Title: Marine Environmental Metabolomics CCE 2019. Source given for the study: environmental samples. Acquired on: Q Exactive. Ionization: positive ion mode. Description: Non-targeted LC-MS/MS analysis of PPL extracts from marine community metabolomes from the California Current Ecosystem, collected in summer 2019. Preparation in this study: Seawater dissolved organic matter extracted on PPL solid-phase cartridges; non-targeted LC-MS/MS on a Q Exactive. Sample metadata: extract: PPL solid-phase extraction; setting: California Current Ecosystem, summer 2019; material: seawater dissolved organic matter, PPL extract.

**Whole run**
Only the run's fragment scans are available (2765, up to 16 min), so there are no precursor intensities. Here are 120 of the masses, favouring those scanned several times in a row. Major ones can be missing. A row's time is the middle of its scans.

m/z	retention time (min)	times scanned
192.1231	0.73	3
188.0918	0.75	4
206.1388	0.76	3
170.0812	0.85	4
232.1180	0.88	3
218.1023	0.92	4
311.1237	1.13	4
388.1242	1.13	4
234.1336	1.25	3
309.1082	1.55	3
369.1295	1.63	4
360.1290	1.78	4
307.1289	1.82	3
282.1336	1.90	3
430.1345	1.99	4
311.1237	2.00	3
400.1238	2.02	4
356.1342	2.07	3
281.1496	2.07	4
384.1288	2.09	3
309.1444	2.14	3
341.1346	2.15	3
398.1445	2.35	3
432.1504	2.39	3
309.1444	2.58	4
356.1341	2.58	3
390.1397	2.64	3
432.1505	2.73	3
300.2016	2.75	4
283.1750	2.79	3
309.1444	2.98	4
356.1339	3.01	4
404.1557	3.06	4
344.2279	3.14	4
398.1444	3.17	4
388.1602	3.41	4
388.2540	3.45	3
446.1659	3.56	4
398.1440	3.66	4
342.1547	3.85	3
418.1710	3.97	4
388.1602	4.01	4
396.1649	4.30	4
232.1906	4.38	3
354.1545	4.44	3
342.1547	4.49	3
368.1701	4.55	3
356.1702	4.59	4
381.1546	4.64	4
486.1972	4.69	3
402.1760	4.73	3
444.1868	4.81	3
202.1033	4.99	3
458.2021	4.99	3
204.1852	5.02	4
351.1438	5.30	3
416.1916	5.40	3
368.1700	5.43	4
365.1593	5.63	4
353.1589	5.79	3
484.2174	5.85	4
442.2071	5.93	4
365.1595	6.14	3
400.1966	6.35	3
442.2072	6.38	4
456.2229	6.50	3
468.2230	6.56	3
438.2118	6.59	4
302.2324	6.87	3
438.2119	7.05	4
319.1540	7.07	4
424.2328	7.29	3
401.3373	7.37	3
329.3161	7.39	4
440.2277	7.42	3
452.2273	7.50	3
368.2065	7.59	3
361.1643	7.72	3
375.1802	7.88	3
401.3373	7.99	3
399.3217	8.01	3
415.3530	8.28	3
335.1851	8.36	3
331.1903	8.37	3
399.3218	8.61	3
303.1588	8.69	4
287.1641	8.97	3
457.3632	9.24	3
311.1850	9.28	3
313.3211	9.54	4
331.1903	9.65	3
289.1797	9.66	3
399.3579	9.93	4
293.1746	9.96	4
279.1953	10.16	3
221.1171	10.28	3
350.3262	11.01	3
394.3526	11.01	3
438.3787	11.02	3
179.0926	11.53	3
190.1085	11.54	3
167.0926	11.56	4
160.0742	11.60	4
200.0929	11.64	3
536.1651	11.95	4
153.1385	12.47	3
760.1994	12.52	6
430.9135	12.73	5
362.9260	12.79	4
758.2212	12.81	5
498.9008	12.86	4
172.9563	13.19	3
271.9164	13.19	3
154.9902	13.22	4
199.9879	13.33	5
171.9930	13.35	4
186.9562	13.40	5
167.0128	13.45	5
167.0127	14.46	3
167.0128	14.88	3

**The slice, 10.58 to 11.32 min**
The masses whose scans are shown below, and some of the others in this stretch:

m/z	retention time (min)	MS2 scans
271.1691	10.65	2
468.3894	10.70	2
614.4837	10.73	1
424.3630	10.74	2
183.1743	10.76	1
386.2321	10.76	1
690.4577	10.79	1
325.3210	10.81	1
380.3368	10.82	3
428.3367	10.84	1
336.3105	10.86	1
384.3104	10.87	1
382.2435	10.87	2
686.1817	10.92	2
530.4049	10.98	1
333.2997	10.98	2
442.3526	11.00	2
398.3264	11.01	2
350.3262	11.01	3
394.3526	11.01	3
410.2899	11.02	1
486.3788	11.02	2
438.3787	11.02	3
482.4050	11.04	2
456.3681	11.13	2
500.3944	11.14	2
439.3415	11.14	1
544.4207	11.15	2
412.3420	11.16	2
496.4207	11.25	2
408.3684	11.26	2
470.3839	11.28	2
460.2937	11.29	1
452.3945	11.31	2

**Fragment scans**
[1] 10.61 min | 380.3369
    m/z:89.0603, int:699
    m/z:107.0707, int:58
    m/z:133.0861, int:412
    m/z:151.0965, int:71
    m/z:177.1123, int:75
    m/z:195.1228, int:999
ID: Fragments: 195.1228 C8H19O5+, 151.0965 C6H15O4+. Tentatively 3,6,9,12-Tetraoxatetracosan-1-ol, CCCCCCCCCCCCOCCOCCOCCOCCO or a related isomer (C20H42O5, [M+NH4]+). Confidence 0.69. Class: Organooxygen compounds.

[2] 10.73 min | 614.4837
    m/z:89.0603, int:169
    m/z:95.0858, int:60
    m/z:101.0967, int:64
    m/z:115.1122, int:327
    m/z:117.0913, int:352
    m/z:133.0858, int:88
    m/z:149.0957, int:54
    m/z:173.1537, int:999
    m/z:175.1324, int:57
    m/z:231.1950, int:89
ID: Fragment formulas: 173.1537 C10H21O2+, 117.0913 C6H13O2+, 115.1122 C7H15O+, 89.0603 C4H9O2+. Likely formula C31H64O10 ([M+NH4]+, ion C31H68NO10+). Confidence 0.94. Class: Organooxygen compounds.
Possible structures for C31H64O10 [M+NH4]+ (probability): 0.43 CCCCOCC(C)OCC(C)OCC(C)OCC(C)OCC(C)OCC(C)OCC(C)OCC(C)OCC(C)O | 0.14 CCCCOC(C)COC(C)COC(C)COC(C)COC(C)COC(C)COC(C)COC(C)COC(C)CO | 0.43 not listed

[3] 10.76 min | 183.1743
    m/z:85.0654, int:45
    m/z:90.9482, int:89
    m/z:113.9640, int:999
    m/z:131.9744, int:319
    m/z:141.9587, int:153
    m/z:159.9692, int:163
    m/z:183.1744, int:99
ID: Likely formula C12H22O ([M+H]+, ion C12H23O+). Much of the strong signal is not assigned to this ion.

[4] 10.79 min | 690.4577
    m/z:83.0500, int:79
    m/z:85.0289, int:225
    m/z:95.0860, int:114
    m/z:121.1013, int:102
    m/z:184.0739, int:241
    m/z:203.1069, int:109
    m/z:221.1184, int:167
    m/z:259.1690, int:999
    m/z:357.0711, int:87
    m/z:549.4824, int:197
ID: Small ions: 121.1013 C9H13+, 95.0860 C7H11+, 85.0289 C4H5O2+, 83.0500 C5H7O+. Formula: undetermined. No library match.

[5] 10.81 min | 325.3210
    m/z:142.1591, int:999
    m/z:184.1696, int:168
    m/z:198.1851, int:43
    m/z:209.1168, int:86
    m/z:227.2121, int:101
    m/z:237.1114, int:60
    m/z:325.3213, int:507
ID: Fragment formulas: 227.2121 C13H27N2O+, 198.1851 C12H24NO+, 184.1696 C11H22NO+, 142.1591 C9H20N+. The ion is C20H41N2O+. Confidence 0.96.

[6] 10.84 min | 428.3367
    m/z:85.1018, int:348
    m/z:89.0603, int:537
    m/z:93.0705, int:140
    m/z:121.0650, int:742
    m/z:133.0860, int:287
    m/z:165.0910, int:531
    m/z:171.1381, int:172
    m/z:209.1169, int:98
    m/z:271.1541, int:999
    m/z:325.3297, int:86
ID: Peaks explained: 271.1541 C14H23O5+, 165.0910 C10H13O2+, 121.0650 C8H9O+, 85.1018 C6H13+. The ion is C24H46NO5+. Confidence 1.00.

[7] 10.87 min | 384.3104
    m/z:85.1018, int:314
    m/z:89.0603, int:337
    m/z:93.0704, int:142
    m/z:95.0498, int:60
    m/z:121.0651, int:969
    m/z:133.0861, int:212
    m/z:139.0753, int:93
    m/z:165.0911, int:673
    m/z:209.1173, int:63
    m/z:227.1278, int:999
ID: Fragment formulas: 227.1278 C12H19O4+, 165.0911 C10H13O2+, 121.0651 C8H9O+. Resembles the [M+NH4]+ spectrum of MG 18:3 (m/z 370.2952); the precursor differs by +CH2. Formula C22H38O4, [M+NH4]+. Reads as one more CH2 (methylated form or homolog). The scaffold is a hypothesis.

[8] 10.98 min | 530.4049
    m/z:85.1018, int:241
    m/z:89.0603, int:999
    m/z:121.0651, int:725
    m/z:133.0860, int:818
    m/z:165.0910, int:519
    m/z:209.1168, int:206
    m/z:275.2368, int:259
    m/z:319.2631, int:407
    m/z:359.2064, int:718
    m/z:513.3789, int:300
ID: Peaks explained: 359.2064 C18H31O7+, 165.0910 C10H13O2+, 121.0651 C8H9O+. Likely formula C29H52O7 ([M+NH4]+, ion C29H56NO7+). Confidence 0.99.

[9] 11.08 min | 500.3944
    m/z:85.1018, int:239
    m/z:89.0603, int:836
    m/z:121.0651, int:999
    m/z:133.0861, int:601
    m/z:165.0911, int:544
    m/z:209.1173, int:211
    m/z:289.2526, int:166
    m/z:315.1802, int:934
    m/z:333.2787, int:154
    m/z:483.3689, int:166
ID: Fragment formulas: 315.1802 C16H27O6+, 165.0911 C10H13O2+, 121.0651 C8H9O+. The ion is C28H54NO6+. Confidence 0.96. Class: Benzene and substituted derivatives.

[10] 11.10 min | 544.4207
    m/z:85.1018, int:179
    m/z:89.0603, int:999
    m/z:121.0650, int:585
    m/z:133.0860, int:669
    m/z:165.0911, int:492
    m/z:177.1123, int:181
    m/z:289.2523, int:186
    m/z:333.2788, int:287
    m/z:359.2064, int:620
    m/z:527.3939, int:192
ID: Likely formula C30H54O7 ([M+NH4]+, ion C30H58NO7+). Confidence 0.97. Class: Benzene and substituted derivatives.

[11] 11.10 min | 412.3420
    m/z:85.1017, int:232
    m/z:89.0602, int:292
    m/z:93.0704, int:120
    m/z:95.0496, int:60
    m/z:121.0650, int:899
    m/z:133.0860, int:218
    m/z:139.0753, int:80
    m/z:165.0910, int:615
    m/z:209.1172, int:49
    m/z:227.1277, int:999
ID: Peaks explained: 227.1277 C12H19O4+, 165.0910 C10H13O2+, 121.0650 C8H9O+. Likely formula C24H42O4 ([M+NH4]+, ion C24H46NO4+). Confidence 0.95.
Possible structures for C24H42O4 [M+NH4]+ (probability): 0.26 2-[2-(2-dodecoxyethoxy)ethoxy]ethoxybenzene, CCCCCCCCCCCCOCCOCCOCCOc1ccccc1 | 0.74 not listed

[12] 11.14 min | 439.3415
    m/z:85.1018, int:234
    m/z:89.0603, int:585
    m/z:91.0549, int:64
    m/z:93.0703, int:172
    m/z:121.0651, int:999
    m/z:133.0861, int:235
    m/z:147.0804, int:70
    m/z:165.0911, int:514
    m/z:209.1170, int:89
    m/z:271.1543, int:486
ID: Fragment formulas: 271.1543 C14H23O5+, 209.1170 C12H17O3+, 165.0911 C10H13O2+, 121.0651 C8H9O+, 93.0703 C7H9+, 85.1018 C6H13+. Likely formula C26H46O5 ([M+H]+, ion C26H47O5+). Confidence 0.99.

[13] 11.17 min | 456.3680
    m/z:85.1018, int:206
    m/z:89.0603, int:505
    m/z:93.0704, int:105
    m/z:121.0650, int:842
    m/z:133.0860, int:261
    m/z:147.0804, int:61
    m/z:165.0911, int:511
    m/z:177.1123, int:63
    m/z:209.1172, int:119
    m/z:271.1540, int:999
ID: Comes out with scan 12, and the two masses fit one molecule, C26H46O5, as [M+H]+ there and [M+NH4]+ here. The ion is then C26H50NO5+.

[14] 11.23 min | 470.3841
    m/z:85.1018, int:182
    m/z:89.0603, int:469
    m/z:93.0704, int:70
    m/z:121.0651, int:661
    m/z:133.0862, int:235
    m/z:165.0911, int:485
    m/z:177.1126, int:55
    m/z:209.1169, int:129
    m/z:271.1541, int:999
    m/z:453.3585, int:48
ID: Assigned ions: 271.1541 C14H23O5+, 165.0911 C10H13O2+, 121.0651 C8H9O+. Likely formula C27H48O5 ([M+NH4]+, ion C27H52NO5+). Confidence 0.97.

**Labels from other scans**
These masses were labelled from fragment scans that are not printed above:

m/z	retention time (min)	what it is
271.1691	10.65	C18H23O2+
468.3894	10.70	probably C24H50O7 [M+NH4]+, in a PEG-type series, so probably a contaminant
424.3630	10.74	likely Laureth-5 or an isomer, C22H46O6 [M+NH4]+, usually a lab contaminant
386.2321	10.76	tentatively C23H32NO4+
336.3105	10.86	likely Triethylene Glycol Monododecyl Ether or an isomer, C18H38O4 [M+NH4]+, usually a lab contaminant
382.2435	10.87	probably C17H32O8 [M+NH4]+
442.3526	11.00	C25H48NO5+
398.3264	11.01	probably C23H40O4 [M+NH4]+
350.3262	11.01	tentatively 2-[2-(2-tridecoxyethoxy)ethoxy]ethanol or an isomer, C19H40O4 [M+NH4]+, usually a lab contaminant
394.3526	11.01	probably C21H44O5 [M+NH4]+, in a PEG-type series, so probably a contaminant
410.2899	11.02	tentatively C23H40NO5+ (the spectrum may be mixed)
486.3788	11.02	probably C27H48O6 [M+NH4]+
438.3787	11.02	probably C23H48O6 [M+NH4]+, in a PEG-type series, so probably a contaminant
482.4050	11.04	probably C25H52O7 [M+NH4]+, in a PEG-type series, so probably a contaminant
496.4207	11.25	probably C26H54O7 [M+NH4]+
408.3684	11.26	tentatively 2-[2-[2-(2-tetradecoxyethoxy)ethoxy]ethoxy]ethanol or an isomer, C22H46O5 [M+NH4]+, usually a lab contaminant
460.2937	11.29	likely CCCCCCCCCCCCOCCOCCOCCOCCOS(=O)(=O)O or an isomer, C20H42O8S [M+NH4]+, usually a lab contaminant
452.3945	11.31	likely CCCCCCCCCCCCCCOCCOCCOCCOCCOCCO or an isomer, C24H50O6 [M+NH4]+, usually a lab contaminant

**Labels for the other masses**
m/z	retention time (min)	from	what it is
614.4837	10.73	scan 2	probably C31H64O10 [M+NH4]+, in a PEG-type series, so probably a contaminant
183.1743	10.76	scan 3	probably C12H22O [M+H]+ (the spectrum may be mixed)
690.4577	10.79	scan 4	no label
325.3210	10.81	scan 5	C20H41N2O+
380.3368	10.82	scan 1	tentatively 3,6,9,12-Tetraoxatetracosan-1-ol or an isomer, C20H42O5 [M+NH4]+, usually a lab contaminant
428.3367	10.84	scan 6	C24H46NO5+
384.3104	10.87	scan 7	probably C22H38O4 [M+NH4]+
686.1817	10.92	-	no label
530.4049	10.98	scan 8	probably C29H52O7 [M+NH4]+
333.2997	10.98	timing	probably [M+H]+ of the molecule that gives 350.3262 (tentatively 2-[2-(2-tridecoxyethoxy)ethoxy]ethanol or an isomer), usually a lab contaminant
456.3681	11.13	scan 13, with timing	probably [M+NH4]+ of the molecule that gives 439.3415 (C26H46O5)
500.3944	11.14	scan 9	C28H54NO6+, in a PEG-type series, so probably a contaminant
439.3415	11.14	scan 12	probably C26H46O5 [M+H]+
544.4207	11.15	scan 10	probably C30H54O7 [M+NH4]+, in a PEG-type series, so probably a contaminant
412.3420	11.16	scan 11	probably C24H42O4 [M+NH4]+, in a PEG-type series, so probably a contaminant
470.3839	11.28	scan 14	probably C27H48O5 [M+NH4]+

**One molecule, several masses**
- At 11.01 min, 2 masses probably come from one molecule, tentatively 2-[2-(2-tridecoxyethoxy)ethoxy]ethanol or an isomer (C19H40O4), usually a lab contaminant: 350.3262 [M+NH4]+ and 333.2997 [M+H]+.
- At 11.14 min, 2 masses probably come from one molecule, C26H46O5: 439.3415 [M+H]+ and 456.3681 [M+NH4]+.